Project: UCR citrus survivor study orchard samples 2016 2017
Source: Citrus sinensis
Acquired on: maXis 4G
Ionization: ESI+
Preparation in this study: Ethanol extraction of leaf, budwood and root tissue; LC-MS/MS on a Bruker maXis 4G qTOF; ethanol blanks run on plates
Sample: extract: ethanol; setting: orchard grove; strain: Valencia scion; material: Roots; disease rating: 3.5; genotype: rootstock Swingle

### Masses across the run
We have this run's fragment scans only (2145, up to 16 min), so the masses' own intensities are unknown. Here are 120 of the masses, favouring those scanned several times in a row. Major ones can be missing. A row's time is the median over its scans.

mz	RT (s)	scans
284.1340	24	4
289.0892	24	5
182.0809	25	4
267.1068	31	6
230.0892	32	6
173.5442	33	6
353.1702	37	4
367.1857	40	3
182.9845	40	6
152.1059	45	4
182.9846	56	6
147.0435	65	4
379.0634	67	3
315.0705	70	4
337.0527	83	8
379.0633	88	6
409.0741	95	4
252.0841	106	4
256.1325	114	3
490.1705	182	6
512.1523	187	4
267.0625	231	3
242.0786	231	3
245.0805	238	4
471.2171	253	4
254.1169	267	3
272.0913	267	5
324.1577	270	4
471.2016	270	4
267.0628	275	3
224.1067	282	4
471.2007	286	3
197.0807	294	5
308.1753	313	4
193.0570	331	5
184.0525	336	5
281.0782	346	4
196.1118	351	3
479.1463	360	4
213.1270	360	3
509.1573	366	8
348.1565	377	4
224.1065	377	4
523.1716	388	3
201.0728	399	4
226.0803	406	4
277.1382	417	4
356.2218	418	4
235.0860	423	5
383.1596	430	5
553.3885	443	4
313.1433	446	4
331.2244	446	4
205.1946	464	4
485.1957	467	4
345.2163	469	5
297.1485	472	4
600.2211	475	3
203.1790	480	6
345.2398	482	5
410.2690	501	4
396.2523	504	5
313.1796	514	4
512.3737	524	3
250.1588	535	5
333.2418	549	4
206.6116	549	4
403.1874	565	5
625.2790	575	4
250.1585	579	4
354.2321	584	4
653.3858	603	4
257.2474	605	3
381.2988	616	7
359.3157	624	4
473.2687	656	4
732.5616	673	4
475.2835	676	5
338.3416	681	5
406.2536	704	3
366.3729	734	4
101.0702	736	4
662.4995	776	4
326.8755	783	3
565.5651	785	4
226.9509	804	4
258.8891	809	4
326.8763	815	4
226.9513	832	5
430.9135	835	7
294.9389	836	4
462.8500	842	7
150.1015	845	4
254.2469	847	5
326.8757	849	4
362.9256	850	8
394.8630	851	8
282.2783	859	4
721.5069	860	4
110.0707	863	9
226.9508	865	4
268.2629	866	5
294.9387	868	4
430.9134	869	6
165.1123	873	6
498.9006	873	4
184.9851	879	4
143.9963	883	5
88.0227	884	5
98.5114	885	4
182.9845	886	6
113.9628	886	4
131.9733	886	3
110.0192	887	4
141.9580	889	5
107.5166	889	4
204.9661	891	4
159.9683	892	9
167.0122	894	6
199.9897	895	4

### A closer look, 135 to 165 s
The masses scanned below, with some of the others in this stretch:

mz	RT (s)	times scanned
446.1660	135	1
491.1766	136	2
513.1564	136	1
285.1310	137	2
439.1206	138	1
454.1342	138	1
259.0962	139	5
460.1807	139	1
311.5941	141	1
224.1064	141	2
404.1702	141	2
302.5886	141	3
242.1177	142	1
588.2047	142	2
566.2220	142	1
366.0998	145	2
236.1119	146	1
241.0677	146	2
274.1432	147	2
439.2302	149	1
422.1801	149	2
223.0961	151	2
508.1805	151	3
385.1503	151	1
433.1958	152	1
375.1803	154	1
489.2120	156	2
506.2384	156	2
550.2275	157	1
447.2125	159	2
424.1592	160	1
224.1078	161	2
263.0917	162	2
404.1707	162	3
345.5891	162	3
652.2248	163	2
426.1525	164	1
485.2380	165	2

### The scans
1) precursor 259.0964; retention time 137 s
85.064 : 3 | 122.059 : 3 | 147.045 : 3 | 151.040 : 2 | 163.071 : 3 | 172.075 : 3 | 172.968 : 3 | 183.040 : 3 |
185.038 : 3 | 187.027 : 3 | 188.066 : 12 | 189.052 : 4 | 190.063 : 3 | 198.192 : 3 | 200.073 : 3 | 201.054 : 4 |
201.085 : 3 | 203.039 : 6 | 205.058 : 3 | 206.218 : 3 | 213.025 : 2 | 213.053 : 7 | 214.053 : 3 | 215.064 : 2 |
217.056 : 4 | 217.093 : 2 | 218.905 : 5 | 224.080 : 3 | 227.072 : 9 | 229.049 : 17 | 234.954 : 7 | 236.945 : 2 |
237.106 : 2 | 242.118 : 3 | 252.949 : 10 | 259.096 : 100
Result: Ion formula C15H15O4+; adduct and structure open.

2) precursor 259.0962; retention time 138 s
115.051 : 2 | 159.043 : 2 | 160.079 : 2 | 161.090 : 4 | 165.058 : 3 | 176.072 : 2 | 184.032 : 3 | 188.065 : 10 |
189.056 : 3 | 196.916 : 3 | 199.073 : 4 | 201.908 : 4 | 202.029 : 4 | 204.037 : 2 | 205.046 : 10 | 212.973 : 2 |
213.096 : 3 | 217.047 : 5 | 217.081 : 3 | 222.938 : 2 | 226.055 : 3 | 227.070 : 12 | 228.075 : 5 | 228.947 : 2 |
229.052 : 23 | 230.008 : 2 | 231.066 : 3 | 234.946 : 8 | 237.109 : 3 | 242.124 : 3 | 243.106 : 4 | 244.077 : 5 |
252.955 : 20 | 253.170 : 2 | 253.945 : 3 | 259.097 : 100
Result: Ion formula probably C15H15O4+.

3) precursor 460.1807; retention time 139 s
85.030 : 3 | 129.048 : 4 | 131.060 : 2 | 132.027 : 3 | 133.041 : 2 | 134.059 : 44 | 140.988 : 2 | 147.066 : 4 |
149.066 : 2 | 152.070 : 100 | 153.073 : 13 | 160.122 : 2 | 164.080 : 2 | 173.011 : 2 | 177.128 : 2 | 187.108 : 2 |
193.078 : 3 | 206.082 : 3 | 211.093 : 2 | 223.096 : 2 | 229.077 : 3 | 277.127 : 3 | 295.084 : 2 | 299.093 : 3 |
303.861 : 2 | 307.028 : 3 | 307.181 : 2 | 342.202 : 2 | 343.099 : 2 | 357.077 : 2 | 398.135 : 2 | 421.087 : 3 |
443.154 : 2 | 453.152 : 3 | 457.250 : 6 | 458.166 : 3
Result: Ion C20H30NO11+, likely [M+H]+ of C20H29NO11; structure open.
Fragment ions: m/z 134.059 C8H8NO+; m/z 152.070 C8H10NO2+

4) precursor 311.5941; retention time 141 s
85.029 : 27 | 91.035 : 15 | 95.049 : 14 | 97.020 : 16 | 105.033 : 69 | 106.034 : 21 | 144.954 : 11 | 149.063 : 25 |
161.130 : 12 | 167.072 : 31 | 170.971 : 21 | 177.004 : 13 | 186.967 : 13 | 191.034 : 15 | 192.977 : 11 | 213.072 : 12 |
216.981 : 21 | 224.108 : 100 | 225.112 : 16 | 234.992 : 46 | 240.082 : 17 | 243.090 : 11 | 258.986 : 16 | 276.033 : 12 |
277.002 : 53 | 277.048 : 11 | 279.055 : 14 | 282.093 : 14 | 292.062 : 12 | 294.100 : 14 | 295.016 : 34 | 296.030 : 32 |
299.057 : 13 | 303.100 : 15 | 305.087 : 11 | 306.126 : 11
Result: Fragments with one fitting formula: 85.029 C4H5O2+. No confident formula. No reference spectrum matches.

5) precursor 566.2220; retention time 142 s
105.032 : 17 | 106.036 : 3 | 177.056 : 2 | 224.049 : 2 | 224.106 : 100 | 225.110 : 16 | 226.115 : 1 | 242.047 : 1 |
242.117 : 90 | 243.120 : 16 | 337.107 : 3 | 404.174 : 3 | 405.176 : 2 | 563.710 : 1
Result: Ion formula C27H36NO12+; adduct and structure open.
Fragment ions: m/z 105.032 C7H5O+; m/z 224.106 C15H14NO+; m/z 242.117 C15H16NO2+

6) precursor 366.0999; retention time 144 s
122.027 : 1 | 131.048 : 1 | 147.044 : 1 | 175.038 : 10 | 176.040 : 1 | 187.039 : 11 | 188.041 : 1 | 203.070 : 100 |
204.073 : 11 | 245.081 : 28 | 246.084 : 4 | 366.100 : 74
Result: Ion formula C17H20NO6S+; adduct and structure open. Class: Coumarins and derivatives.
Fragment ions: m/z 175.038 C10H7O3+ (loss of C7H13NO3S); m/z 187.039 C11H7O3+ (loss of C6H13NO3S); m/z 203.070 C12H11O3+ (loss of C5H9NO3S); m/z 245.081 C14H13O4+ (loss of C3H7NO2S); m/z 366.100 C17H20NO6S+ (precursor)

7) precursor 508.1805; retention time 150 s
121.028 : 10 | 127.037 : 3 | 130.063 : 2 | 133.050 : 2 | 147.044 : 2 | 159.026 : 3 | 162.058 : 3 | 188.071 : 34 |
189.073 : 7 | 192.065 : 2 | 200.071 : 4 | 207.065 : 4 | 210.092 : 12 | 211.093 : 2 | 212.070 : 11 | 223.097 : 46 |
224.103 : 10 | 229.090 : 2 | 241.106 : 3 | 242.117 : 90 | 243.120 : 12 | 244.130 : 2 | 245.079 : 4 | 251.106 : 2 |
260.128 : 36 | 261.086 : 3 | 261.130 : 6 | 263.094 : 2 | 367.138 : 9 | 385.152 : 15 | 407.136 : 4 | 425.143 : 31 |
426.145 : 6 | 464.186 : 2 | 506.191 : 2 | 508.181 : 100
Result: Ion formula probably C24H30NO11+. This scan alone may not settle the call.
Fragment ions: m/z 121.028 C7H5O2+; m/z 188.071 C11H10NO2+; m/z 200.071 C12H10NO2+; m/z 207.065 C11H11O4+; m/z 210.092 C14H12NO+; m/z 212.070 C13H10NO2+; m/z 223.097 C12H15O4+; m/z 242.117 C15H16NO2+; m/z 260.128 C15H18NO3+; m/z 367.138 C18H23O8+ (loss of C6H7NO3); m/z 425.143 C20H25O10+ (loss of C4H5NO); m/z 508.181 C24H30NO11+ (precursor)

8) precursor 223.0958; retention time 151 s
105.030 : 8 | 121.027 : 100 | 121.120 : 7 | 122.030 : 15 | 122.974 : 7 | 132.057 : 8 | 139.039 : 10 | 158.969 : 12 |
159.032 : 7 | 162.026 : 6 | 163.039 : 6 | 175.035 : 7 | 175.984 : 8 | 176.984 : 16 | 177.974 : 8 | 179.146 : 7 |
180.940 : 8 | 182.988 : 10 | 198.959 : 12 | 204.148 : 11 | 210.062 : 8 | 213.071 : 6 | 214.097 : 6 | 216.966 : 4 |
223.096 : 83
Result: Ion C12H15O4+, likely [M+H]+ of C12H14O4; structure open. This scan alone may not settle the call.
Fragment ions: m/z 121.027 C7H5O2+ (loss of C5H10O2); m/z 139.039 C7H7O3+ (loss of C5H8O); m/z 163.039 C9H7O3+ (loss of C3H8O); m/z 223.096 C12H15O4+ (precursor)

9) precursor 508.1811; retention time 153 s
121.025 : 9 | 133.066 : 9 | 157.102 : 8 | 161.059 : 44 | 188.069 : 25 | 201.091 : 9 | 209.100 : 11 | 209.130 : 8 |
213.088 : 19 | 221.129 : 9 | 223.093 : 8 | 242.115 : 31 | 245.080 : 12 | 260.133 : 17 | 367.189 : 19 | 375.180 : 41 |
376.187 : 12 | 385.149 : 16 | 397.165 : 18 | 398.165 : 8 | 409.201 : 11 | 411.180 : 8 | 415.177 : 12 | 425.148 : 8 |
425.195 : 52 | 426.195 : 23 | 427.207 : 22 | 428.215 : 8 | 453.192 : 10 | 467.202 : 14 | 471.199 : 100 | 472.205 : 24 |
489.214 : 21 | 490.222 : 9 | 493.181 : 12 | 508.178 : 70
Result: Ion formula probably C24H30NO11+. This scan alone may not settle the call.

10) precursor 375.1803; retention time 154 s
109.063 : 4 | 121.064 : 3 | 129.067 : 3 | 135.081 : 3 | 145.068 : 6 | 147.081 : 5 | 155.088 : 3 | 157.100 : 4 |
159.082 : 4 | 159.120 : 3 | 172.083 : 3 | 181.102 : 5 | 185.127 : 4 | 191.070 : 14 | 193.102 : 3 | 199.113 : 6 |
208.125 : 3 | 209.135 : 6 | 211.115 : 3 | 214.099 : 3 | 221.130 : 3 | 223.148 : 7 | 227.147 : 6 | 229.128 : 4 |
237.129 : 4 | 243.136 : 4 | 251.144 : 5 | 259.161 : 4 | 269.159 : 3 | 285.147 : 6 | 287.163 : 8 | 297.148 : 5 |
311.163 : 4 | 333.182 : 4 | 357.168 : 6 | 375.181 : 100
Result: Ion formula C21H27O6+; adduct and structure open.
Fragment ions: m/z 109.063 C7H9O+; m/z 121.064 C8H9O+; m/z 135.081 C9H11O+; m/z 147.081 C10H11O+; m/z 157.100 C12H13+; m/z 181.102 C14H13+ (loss of C7H14O6); m/z 191.070 C11H11O3+ (loss of C10H16O3); m/z 193.102 C15H13+ (loss of C6H14O6); m/z 221.130 C17H17+ (loss of C4H10O6); m/z 223.148 C17H19+ (loss of C4H8O6); m/z 243.136 C16H19O2+ (loss of C5H8O4); m/z 251.144 C18H19O+ (loss of C3H8O5); m/z 285.147 C18H21O3+ (loss of C3H6O3); m/z 287.163 C18H23O3+ (loss of C3H4O3); m/z 297.148 C19H21O3+ (loss of C2H6O3); m/z 311.163 C20H23O3+ (loss of CH2O2 + H2O); m/z 357.168 C21H25O5+ (loss of H2O); m/z 375.181 C21H27O6+ (precursor)

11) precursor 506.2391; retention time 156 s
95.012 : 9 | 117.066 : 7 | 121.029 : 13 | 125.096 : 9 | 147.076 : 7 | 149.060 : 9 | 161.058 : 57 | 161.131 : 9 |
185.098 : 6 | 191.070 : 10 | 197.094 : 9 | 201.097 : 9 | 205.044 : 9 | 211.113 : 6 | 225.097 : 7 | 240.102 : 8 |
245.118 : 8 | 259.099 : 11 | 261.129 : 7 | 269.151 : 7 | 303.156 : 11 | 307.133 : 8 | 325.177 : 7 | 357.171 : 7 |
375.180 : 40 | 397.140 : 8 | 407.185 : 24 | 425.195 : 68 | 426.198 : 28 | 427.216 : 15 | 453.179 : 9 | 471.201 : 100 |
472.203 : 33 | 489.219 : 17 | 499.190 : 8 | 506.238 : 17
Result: Ion formula probably C26H36NO9+.
Fragment ions: m/z 95.012 C5H3O2+; m/z 121.029 C7H5O2+; m/z 125.096 C8H13O+; m/z 149.060 C9H9O2+; m/z 161.058 C10H9O2+; m/z 161.131 C12H17+; m/z 191.070 C11H11O3+; m/z 197.094 C14H13O+; m/z 225.097 C8H17O7+; m/z 240.102 C15H14NO2+; m/z 245.118 C15H17O3+; m/z 269.151 C18H21O2+; m/z 303.156 C18H23O4+; m/z 325.177 C21H25O3+ (loss of C5H11NO6); m/z 375.180 C21H27O6+ (loss of C5H9NO3); m/z 407.185 C25H27O5+; m/z 425.195 C25H29O6+; m/z 471.201 C26H31O8+ (loss of H2O + NH3); m/z 506.238 C26H36NO9+ (precursor)

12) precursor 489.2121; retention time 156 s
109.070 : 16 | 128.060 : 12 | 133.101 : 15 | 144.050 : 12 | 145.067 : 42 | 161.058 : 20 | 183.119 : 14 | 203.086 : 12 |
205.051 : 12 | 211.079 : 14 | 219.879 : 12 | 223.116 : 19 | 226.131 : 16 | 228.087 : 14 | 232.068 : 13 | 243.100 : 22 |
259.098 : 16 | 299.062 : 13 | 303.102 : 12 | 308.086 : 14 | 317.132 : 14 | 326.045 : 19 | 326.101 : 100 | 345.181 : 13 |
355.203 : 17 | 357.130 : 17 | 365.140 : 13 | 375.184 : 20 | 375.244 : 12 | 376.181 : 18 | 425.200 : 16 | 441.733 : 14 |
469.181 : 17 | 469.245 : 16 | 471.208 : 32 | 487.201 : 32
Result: Ion formula probably C26H33O9+. This scan alone may not settle the call.

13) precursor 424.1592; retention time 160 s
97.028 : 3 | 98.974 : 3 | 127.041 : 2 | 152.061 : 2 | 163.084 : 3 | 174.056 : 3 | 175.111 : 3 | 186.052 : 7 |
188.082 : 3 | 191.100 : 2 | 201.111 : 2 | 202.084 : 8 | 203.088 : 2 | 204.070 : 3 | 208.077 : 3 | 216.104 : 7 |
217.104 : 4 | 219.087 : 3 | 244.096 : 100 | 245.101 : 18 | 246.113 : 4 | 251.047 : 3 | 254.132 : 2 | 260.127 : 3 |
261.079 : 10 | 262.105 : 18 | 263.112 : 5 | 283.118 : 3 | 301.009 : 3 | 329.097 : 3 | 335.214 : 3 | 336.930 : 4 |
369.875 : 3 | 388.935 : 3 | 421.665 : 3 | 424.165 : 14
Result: Ion C20H26NO9+, likely [M+H]+ of C20H25NO9; structure open.
Fragment ions: m/z 202.084 C12H12NO2+; m/z 244.096 C14H14NO3+ (loss of C6H12O6); m/z 262.105 C14H16NO4+ (loss of C6H10O5); m/z 263.112 C11H19O7+ (loss of C9H7NO2)

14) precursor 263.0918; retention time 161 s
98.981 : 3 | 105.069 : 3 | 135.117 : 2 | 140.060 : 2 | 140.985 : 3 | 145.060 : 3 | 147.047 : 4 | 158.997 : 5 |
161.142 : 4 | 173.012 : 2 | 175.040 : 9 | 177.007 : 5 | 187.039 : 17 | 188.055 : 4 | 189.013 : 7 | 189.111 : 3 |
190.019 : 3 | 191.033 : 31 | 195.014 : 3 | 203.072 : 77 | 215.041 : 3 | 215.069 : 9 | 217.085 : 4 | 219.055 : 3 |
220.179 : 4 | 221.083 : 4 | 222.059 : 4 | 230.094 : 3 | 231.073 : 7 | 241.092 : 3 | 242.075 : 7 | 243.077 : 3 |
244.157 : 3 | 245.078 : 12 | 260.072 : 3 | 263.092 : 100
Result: Ion formula C14H15O5+; adduct and structure open. This scan alone may not settle the call.
Fragment ions: m/z 175.040 C10H7O3+ (loss of C4H8O2); m/z 187.039 C11H7O3+ (loss of C3H8O2); m/z 191.033 C10H7O4+ (loss of C4H8O); m/z 215.069 C13H11O3+ (loss of CH4O2); m/z 217.085 C13H13O3+ (loss of CH2O2); m/z 245.078 C14H13O4+ (loss of H2O); m/z 263.092 C14H15O5+ (precursor)

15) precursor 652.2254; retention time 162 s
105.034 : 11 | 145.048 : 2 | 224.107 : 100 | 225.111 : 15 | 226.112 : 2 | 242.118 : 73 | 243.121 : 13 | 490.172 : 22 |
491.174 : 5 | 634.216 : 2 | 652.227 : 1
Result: Ion formula probably C30H38NO15+.
Fragment ions: m/z 105.034 C7H5O+; m/z 224.107 C15H14NO+; m/z 242.118 C15H16NO2+; m/z 652.227 C30H38NO15+ (precursor)

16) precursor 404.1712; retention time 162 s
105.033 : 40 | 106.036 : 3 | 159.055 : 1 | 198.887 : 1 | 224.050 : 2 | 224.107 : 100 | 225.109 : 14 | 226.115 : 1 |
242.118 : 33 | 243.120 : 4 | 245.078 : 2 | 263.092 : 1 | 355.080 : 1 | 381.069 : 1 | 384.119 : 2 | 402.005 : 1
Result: Tentatively O=C(NCC(OC1OC(CO)C(O)C(O)C1O)c1ccccc1)c1ccccc1 or a related isomer (C21H25NO7, [M+H]+).
Fragment ions: m/z 105.033 C7H5O+; m/z 224.107 C15H14NO+ (loss of C6H12O6); m/z 242.118 C15H16NO2+ (loss of C6H10O5)

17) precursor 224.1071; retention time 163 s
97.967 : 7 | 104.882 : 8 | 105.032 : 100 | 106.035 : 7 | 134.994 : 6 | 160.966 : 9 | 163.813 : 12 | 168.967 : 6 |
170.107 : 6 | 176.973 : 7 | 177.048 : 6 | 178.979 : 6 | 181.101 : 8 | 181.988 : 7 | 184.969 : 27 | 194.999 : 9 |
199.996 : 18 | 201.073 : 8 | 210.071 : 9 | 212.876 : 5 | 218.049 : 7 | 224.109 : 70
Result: Candidate ion formulas, none certain: C15H14NO+ 0.35. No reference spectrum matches.

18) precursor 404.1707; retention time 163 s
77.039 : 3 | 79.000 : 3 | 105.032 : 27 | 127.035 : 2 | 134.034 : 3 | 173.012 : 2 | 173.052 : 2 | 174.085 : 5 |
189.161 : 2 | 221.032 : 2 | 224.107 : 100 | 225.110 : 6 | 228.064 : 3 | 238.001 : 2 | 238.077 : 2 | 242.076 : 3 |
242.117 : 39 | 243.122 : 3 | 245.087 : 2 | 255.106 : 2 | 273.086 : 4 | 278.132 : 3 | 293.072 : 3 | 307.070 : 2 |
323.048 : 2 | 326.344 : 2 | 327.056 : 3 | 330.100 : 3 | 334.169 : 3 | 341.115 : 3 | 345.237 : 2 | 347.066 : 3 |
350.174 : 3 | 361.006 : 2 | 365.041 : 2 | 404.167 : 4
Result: Tentatively O=C(NCC(OC1OC(CO)C(O)C(O)C1O)c1ccccc1)c1ccccc1 or a related isomer (C21H25NO7, [M+H]+).
Fragment ions: m/z 105.032 C7H5O+; m/z 224.107 C15H14NO+ (loss of C6H12O6); m/z 242.117 C15H16NO2+ (loss of C6H10O5); m/z 404.167 C21H26NO7+ (precursor)

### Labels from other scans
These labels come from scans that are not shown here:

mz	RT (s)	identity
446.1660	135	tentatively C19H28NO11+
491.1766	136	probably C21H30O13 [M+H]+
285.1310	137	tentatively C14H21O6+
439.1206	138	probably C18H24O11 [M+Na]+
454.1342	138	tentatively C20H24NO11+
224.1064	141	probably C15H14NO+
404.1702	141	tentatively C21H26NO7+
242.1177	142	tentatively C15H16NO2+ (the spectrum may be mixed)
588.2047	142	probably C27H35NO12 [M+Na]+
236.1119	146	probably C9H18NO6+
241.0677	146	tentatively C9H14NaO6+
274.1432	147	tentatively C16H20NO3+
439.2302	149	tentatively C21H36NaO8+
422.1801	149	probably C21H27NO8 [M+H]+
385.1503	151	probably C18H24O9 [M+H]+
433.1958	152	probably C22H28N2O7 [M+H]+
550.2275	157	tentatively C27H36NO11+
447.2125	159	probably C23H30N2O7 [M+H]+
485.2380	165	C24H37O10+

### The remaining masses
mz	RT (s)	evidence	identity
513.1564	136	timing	probably [M+Na]+ of the molecule that gives 491.1766 (C21H30O13)
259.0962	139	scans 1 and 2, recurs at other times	probably C15H15O4+ (perhaps background, or a peak's tail)
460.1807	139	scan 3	probably C20H29NO11 [M+H]+
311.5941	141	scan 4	unknown
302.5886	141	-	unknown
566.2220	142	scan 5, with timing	probably [M+H]+ of the molecule that gives 588.2047 (C27H35NO12)
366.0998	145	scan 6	C17H20NO6S+
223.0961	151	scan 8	probably C12H14O4 [M+H]+
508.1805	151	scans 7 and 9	tentatively C24H30NO11+
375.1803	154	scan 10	C21H27O6+
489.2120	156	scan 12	tentatively C26H33O9+
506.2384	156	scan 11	tentatively C26H36NO9+
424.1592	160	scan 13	probably C20H25NO9 [M+H]+
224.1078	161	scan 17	unknown
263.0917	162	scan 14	probably C14H15O5+
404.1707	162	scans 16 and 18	tentatively O=C(NCC(OC1OC(CO)C(O)C(O)C1O)c1ccccc1)c1ccccc1 or an isomer, C21H25NO7 [M+H]+
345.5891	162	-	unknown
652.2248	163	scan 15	tentatively C30H38NO15+
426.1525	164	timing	probably [M+Na]+ of the molecule that gives 404.1707 (C21H25NO7)

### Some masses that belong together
- At 136 s, 2 masses probably come from one molecule, C21H30O13: 491.1766 [M+H]+ and 513.1564 [M+Na]+.
- At 142 s, 2 masses probably come from one molecule, C27H35NO12: 588.2047 [M+Na]+ and 566.2220 [M+H]+.
- At 162 s, 2 masses probably come from one molecule, tentatively O=C(NCC(OC1OC(CO)C(O)C(O)C1O)c1ccccc1)c1ccccc1 or an isomer (C21H25NO7): 404.1707 [M+H]+ and 426.1525 [M+Na]+.